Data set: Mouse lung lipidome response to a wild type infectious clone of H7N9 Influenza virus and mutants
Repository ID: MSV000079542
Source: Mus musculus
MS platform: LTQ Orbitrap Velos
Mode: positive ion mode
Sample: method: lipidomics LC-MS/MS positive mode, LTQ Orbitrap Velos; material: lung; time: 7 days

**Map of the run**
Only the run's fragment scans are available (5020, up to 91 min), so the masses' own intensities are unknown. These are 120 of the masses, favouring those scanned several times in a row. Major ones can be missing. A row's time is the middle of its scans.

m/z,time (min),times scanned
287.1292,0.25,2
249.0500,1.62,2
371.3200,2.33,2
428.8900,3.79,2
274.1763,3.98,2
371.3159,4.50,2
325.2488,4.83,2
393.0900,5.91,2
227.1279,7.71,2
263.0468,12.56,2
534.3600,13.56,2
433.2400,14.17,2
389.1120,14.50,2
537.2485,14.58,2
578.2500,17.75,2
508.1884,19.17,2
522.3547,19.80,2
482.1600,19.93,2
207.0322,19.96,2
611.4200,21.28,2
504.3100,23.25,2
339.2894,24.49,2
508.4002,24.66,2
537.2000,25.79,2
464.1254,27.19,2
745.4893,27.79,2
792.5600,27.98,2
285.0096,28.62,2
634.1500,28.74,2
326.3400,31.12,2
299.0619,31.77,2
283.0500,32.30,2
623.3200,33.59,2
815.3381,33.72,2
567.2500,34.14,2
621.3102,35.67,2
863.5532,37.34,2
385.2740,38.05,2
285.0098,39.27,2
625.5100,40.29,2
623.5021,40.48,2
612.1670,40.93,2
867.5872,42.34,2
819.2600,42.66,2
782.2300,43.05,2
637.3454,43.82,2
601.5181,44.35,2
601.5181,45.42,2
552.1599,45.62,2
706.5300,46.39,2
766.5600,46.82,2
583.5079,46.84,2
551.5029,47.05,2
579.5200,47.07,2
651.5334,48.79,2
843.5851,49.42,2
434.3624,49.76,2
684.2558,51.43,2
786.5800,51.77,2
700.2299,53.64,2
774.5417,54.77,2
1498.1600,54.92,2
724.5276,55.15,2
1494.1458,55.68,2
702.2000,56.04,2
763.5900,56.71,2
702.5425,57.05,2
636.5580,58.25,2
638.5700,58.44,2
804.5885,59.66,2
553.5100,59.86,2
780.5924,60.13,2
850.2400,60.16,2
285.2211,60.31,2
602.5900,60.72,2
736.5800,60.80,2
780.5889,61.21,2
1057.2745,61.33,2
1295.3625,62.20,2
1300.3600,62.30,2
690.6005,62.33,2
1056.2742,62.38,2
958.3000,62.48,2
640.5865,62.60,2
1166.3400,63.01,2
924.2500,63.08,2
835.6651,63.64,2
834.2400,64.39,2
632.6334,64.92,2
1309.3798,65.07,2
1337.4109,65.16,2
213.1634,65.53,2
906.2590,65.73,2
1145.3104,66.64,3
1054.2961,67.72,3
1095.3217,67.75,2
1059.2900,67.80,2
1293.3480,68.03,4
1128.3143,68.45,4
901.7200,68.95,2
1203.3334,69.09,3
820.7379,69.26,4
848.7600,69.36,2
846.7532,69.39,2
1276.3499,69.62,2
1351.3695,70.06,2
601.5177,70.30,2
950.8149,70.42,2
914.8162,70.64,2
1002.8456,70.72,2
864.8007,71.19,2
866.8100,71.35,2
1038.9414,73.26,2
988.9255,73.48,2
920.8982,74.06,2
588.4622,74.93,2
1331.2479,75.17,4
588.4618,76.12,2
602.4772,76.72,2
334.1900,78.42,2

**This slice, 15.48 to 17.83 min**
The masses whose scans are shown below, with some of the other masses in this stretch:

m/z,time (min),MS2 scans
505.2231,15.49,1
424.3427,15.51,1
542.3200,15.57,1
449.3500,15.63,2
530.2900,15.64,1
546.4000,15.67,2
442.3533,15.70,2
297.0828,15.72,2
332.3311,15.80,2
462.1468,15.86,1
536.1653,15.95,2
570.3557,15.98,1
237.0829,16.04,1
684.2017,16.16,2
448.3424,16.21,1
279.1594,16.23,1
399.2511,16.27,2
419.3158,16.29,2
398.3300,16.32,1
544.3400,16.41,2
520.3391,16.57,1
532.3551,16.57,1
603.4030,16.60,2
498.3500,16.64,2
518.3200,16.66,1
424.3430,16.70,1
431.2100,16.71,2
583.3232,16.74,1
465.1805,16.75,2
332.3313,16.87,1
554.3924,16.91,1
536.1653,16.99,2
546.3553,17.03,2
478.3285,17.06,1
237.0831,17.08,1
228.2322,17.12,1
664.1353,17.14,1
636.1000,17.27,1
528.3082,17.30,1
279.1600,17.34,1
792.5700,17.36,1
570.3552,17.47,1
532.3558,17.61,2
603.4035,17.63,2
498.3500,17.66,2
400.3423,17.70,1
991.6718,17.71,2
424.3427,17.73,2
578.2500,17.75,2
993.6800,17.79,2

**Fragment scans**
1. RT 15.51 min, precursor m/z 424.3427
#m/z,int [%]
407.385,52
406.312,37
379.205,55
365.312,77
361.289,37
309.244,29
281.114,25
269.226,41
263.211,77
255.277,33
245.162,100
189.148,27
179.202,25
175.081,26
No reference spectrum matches. No confident formula.

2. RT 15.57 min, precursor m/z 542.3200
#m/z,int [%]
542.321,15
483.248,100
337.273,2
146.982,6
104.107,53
C26H50NNaO7P+; most likely C26H50NO7P as [M+Na]+. No structure assigned. Confidence 0.98.
Peak formulas, by exact mass: m/z 542.321 C26H50NNaO7P+ precursor | m/z 483.248 C23H41NaO7P+ (C3H9N lost) | m/z 146.982 C2H5NaO4P+ | m/z 104.107 C5H14NO+

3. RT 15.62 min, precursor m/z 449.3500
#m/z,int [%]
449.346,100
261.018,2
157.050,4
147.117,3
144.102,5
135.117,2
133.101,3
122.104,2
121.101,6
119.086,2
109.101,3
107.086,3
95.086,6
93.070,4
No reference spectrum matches. No confident formula. Low-mass fragments fit 147.117 C11H15+, 144.102 C7H14NO2+, 135.117 C10H15+, 133.101 C10H13+, 121.101 C9H13+, 119.086 C9H11+, 109.101 C8H13+, 107.086 C8H11+, 95.086 C7H11+, 93.070 C7H9+.

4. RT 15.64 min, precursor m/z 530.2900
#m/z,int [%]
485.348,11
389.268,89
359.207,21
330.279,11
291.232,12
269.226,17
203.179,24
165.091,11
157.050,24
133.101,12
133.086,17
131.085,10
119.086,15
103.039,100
C26H45NO8P+; most likely C26H44NO8P as [M+H]+. No structure assigned. Confidence 0.96.
Peak formulas, by exact mass: m/z 389.268 C24H37O4+ | m/z 330.279 C22H36NO+ | m/z 291.232 C19H31O2+ | m/z 269.226 C20H29+ | m/z 203.179 C15H23+ | m/z 165.091 C10H13O2+ | m/z 157.050 C7H9O4+ | m/z 133.101 C10H13+ | m/z 133.086 C6H13O3+ | m/z 131.085 C10H11+ | m/z 119.086 C9H11+ | m/z 103.039 C4H7O3+
Candidates for C26H44NO8P [M+H]+, with the chance of each: CCCCCC=CCC=CCC=CCC=CCCCC(=O)OCC(COP(=O)(O)OCCN)OC=O (in silico), p=0.07 | CCCCCC=CCC=CCC=CCC=CCCCC(=O)OC(COC=O)COP(=O)(O)OCCN (in silico), p=0.06 | none of these, p=0.87

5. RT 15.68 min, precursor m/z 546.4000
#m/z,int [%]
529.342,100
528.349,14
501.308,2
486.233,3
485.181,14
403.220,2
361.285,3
Composition C29H56NO8+; not identified further. This scan alone may not settle the call. Much of the strong signal is not assigned to this ion.

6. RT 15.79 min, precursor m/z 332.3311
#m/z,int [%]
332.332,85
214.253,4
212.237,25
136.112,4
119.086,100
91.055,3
Composition C23H42N+; not identified further. Confidence 1.00. Class: Benzene and substituted derivatives.
Peak formulas, by exact mass: m/z 332.332 C23H42N+ precursor | m/z 212.237 C14H30N+ | m/z 119.086 C9H11+

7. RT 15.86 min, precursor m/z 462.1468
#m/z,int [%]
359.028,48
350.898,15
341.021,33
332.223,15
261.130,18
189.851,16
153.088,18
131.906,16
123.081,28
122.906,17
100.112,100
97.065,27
Likely siloxane background ion. Confidence 0.95.

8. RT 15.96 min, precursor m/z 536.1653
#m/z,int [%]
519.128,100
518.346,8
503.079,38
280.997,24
Likely siloxane background ion. This scan alone may not settle the call. Confidence 0.93.

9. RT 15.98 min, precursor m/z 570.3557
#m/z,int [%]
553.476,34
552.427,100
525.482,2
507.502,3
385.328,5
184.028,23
Composition C30H53NO7P+; not identified further. This scan alone may not settle the call. Much of the strong signal is not assigned to this ion.

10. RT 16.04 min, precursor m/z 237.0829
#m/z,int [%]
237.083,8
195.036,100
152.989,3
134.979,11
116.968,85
Likely inorganic or metal-containing ion. Confidence 0.93.

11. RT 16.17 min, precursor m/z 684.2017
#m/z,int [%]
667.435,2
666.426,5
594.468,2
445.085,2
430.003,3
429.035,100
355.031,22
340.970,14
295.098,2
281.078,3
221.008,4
Likely siloxane background ion. This scan alone may not settle the call. Confidence 0.93.

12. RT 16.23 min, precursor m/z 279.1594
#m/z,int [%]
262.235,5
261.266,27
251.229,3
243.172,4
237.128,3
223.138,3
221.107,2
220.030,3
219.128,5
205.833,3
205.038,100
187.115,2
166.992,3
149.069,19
Best ion formula, uncertain: C16H23O4+. This scan alone may not settle the call. Much of the strong signal is not assigned to this ion.

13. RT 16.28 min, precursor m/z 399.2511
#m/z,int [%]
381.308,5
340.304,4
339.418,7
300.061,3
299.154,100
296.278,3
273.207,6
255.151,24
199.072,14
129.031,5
Composition C18H40O7P+; not identified further. This scan alone may not settle the call. Much of the strong signal is not assigned to this ion.

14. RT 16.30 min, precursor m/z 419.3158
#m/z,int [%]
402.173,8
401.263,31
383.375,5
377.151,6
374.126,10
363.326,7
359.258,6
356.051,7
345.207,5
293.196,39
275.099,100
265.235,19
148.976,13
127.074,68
Best ion formula, uncertain: C26H43O4+. This scan alone may not settle the call. Much of the strong signal is not assigned to this ion.

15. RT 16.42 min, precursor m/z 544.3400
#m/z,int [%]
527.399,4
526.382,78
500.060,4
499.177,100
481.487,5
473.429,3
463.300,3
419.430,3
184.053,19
Best ion formula, uncertain: C28H51NO7P+. Much of the strong signal is not assigned to this ion.

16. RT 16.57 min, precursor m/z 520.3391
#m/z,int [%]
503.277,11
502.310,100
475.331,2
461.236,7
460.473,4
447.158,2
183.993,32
Composition C26H51NO7P+; not identified further. This scan alone may not settle the call.

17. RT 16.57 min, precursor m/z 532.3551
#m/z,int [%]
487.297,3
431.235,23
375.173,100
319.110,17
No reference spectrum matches. Candidate ion formulas, none certain: C31H51NO4P+, score 0.25.

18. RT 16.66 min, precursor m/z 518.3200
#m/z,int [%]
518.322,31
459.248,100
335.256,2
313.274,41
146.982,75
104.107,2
C24H50NNaO7P+; most likely C24H50NO7P as [M+Na]+. No structure assigned. Confidence 1.00.
Peak formulas, by exact mass: m/z 518.322 C24H50NNaO7P+ precursor | m/z 459.248 C21H41NaO7P+ (C3H9N lost) | m/z 313.274 C19H37O3+ | m/z 146.982 C2H5NaO4P+

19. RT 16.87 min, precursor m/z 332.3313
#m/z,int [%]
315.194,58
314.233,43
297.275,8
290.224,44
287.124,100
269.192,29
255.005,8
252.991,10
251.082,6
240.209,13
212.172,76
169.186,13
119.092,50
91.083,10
Best ion formula, uncertain: C23H42N+. This scan alone may not settle the call. Much of the strong signal is not assigned to this ion.

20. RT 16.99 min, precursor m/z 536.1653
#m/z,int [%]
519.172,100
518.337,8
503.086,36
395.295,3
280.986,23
Likely siloxane background ion. This scan alone may not settle the call. Confidence 0.93.

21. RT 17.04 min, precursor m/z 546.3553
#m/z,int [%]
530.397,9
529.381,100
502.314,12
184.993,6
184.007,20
Composition C28H53NO7P+; not identified further. This scan alone may not settle the call. Much of the strong signal is not assigned to this ion.

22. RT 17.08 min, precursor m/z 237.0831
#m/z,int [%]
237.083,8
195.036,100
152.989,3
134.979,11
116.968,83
Likely inorganic or metal-containing ion. Confidence 0.93.

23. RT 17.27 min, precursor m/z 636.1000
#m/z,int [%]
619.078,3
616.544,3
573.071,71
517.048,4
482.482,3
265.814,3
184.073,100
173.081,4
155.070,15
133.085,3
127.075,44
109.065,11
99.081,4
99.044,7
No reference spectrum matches. No confident formula. Low-mass fragments fit 127.075 C7H11O2+, 109.065 C7H9O+, 99.044 C5H7O2+.

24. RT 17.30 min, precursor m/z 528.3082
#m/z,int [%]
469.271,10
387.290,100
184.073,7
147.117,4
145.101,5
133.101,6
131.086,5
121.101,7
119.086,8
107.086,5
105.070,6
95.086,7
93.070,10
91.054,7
Composition C27H47NO7P+; not identified further. Confidence 1.00.
Peak formulas, by exact mass: m/z 469.271 C25H42O6P+ (C2H5NO lost) | m/z 387.290 C25H39O3+ | m/z 184.073 C5H15NO4P+ | m/z 147.117 C11H15+ | m/z 145.101 C11H13+ | m/z 133.101 C10H13+ | m/z 131.086 C10H11+ | m/z 121.101 C9H13+ | m/z 119.086 C9H11+ | m/z 107.086 C8H11+ | m/z 105.070 C8H9+ | m/z 95.086 C7H11+ | m/z 93.070 C7H9+ | m/z 91.054 C7H7+

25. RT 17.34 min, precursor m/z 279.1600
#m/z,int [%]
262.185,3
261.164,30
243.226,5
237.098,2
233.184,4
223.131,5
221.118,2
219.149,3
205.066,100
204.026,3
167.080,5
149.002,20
Best ion formula, uncertain: C16H23O4+. This scan alone may not settle the call. Much of the strong signal is not assigned to this ion.

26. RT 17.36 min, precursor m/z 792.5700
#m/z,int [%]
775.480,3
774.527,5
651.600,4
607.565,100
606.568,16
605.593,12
Level 3: PS 36:0 | C42H82NO10P | [M+H]+. Only the total of carbons and double bonds is known.
Peak formulas, by exact mass: m/z 607.565 C39H75O4+

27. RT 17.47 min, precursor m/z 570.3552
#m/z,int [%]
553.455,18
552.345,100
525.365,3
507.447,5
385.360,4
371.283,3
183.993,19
Likely the lipid LPC 22:5 (C30H52NO7P, [M+H]+). This scan alone may not settle the call. Confidence 0.80.
Peak formulas, by exact mass: m/z 552.345 C30H51NO6P+ (H2O lost)

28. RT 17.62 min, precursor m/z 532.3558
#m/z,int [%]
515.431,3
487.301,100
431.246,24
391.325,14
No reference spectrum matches. Candidate ion formulas, none certain: C38H46NO+, score 0.36; C30H50N3O3S+, score 0.26.

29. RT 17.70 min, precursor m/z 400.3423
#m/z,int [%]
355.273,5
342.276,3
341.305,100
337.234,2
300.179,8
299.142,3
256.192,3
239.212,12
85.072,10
Best ion formula, uncertain: C23H46NO4+. Confidence 0.76.
Peak formulas, by exact mass: m/z 341.305 C21H41O3+ (C2H5NO lost)

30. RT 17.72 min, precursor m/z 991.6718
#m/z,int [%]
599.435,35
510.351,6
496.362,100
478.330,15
Composition C48H101N2O14P2+; not identified further. This scan alone may not settle the call. Confidence 0.97.
Peak formulas, by exact mass: m/z 478.330 C24H49NO6P+

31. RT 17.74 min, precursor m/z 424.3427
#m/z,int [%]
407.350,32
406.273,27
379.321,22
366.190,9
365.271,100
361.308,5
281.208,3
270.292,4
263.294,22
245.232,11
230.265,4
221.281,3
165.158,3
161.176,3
Best ion formula, uncertain: C25H46NO4+.

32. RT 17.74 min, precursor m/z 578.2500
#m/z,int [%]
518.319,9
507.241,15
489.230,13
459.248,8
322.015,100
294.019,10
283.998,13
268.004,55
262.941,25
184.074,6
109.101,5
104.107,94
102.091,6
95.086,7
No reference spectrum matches. No confident formula. Low-mass fragments fit 104.107 C5H14NO+, 102.091 C5H12NO+, 95.086 C7H11+. Commonly read as 104.107 (choline), though other structures fit.

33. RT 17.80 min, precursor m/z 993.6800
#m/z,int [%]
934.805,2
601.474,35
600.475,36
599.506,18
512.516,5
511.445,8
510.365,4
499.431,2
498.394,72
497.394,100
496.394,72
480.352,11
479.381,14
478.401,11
Best ion formula, uncertain: C48H101N2O14P2+. What was isolated is the M+2 isotope of that ion. Confidence 0.72.

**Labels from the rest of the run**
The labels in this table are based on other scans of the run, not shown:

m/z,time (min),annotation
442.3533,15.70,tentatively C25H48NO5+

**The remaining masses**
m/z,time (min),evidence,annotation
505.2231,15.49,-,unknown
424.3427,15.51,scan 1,unknown
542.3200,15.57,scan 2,probably C26H50NO7P [M+Na]+
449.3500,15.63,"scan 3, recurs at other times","unknown (perhaps background, or a peak's tail)"
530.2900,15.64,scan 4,probably C26H44NO8P [M+H]+
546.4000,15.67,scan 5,probably C29H56NO8+ (the spectrum may be mixed)
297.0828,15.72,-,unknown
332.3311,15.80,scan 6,C23H42N+
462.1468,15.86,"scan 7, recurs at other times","probably a siloxane background ion (perhaps background, or a peak's tail)"
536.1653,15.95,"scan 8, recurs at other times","probably a siloxane background ion (perhaps background, or a peak's tail)"
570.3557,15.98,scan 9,probably C30H53NO7P+ (the spectrum may be mixed)
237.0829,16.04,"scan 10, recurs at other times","probably an inorganic or metal-containing ion (perhaps background, or a peak's tail)"
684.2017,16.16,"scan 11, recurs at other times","probably a siloxane background ion (perhaps background, or a peak's tail)"
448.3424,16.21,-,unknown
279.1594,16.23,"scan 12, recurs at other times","tentatively C16H23O4+ (the spectrum may be mixed) (perhaps background, or a peak's tail)"
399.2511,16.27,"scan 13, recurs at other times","probably C18H40O7P+ (the spectrum may be mixed) (perhaps background, or a peak's tail)"
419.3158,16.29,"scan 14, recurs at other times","tentatively C26H43O4+ (the spectrum may be mixed) (perhaps background, or a peak's tail)"
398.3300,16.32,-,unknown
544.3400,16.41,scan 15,tentatively C28H51NO7P+ (the spectrum may be mixed)
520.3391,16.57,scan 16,probably C26H51NO7P+
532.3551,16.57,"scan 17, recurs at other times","unknown (perhaps background, or a peak's tail)"
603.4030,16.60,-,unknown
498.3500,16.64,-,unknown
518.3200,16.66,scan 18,probably C24H50NO7P [M+Na]+
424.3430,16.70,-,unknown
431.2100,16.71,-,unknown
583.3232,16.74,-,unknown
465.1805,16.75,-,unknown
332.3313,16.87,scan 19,tentatively C23H42N+ (the spectrum may be mixed)
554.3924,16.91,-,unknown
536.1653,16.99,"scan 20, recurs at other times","probably a siloxane background ion (perhaps background, or a peak's tail)"
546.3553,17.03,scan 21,probably C28H53NO7P+ (the spectrum may be mixed)
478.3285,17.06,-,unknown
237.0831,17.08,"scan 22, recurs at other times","probably an inorganic or metal-containing ion (perhaps background, or a peak's tail)"
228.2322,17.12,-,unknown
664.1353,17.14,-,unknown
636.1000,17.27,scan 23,unknown
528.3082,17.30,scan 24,C27H47NO7P+
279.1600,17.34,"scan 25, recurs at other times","tentatively C16H23O4+ (the spectrum may be mixed) (perhaps background, or a peak's tail)"
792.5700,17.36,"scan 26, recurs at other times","PS 36:0, C42H82NO10P [M+H]+ (perhaps background, or a peak's tail)"
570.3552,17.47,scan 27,"likely LPC 22:5, C30H52NO7P [M+H]+"
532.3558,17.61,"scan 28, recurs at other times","unknown (perhaps background, or a peak's tail)"
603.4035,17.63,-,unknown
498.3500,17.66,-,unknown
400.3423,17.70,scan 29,tentatively C23H46NO4+
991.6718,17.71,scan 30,probably C48H101N2O14P2+
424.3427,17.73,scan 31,tentatively C25H46NO4+
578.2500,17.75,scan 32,unknown
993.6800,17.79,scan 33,perhaps an isotope peak of C48H101N2O14P2+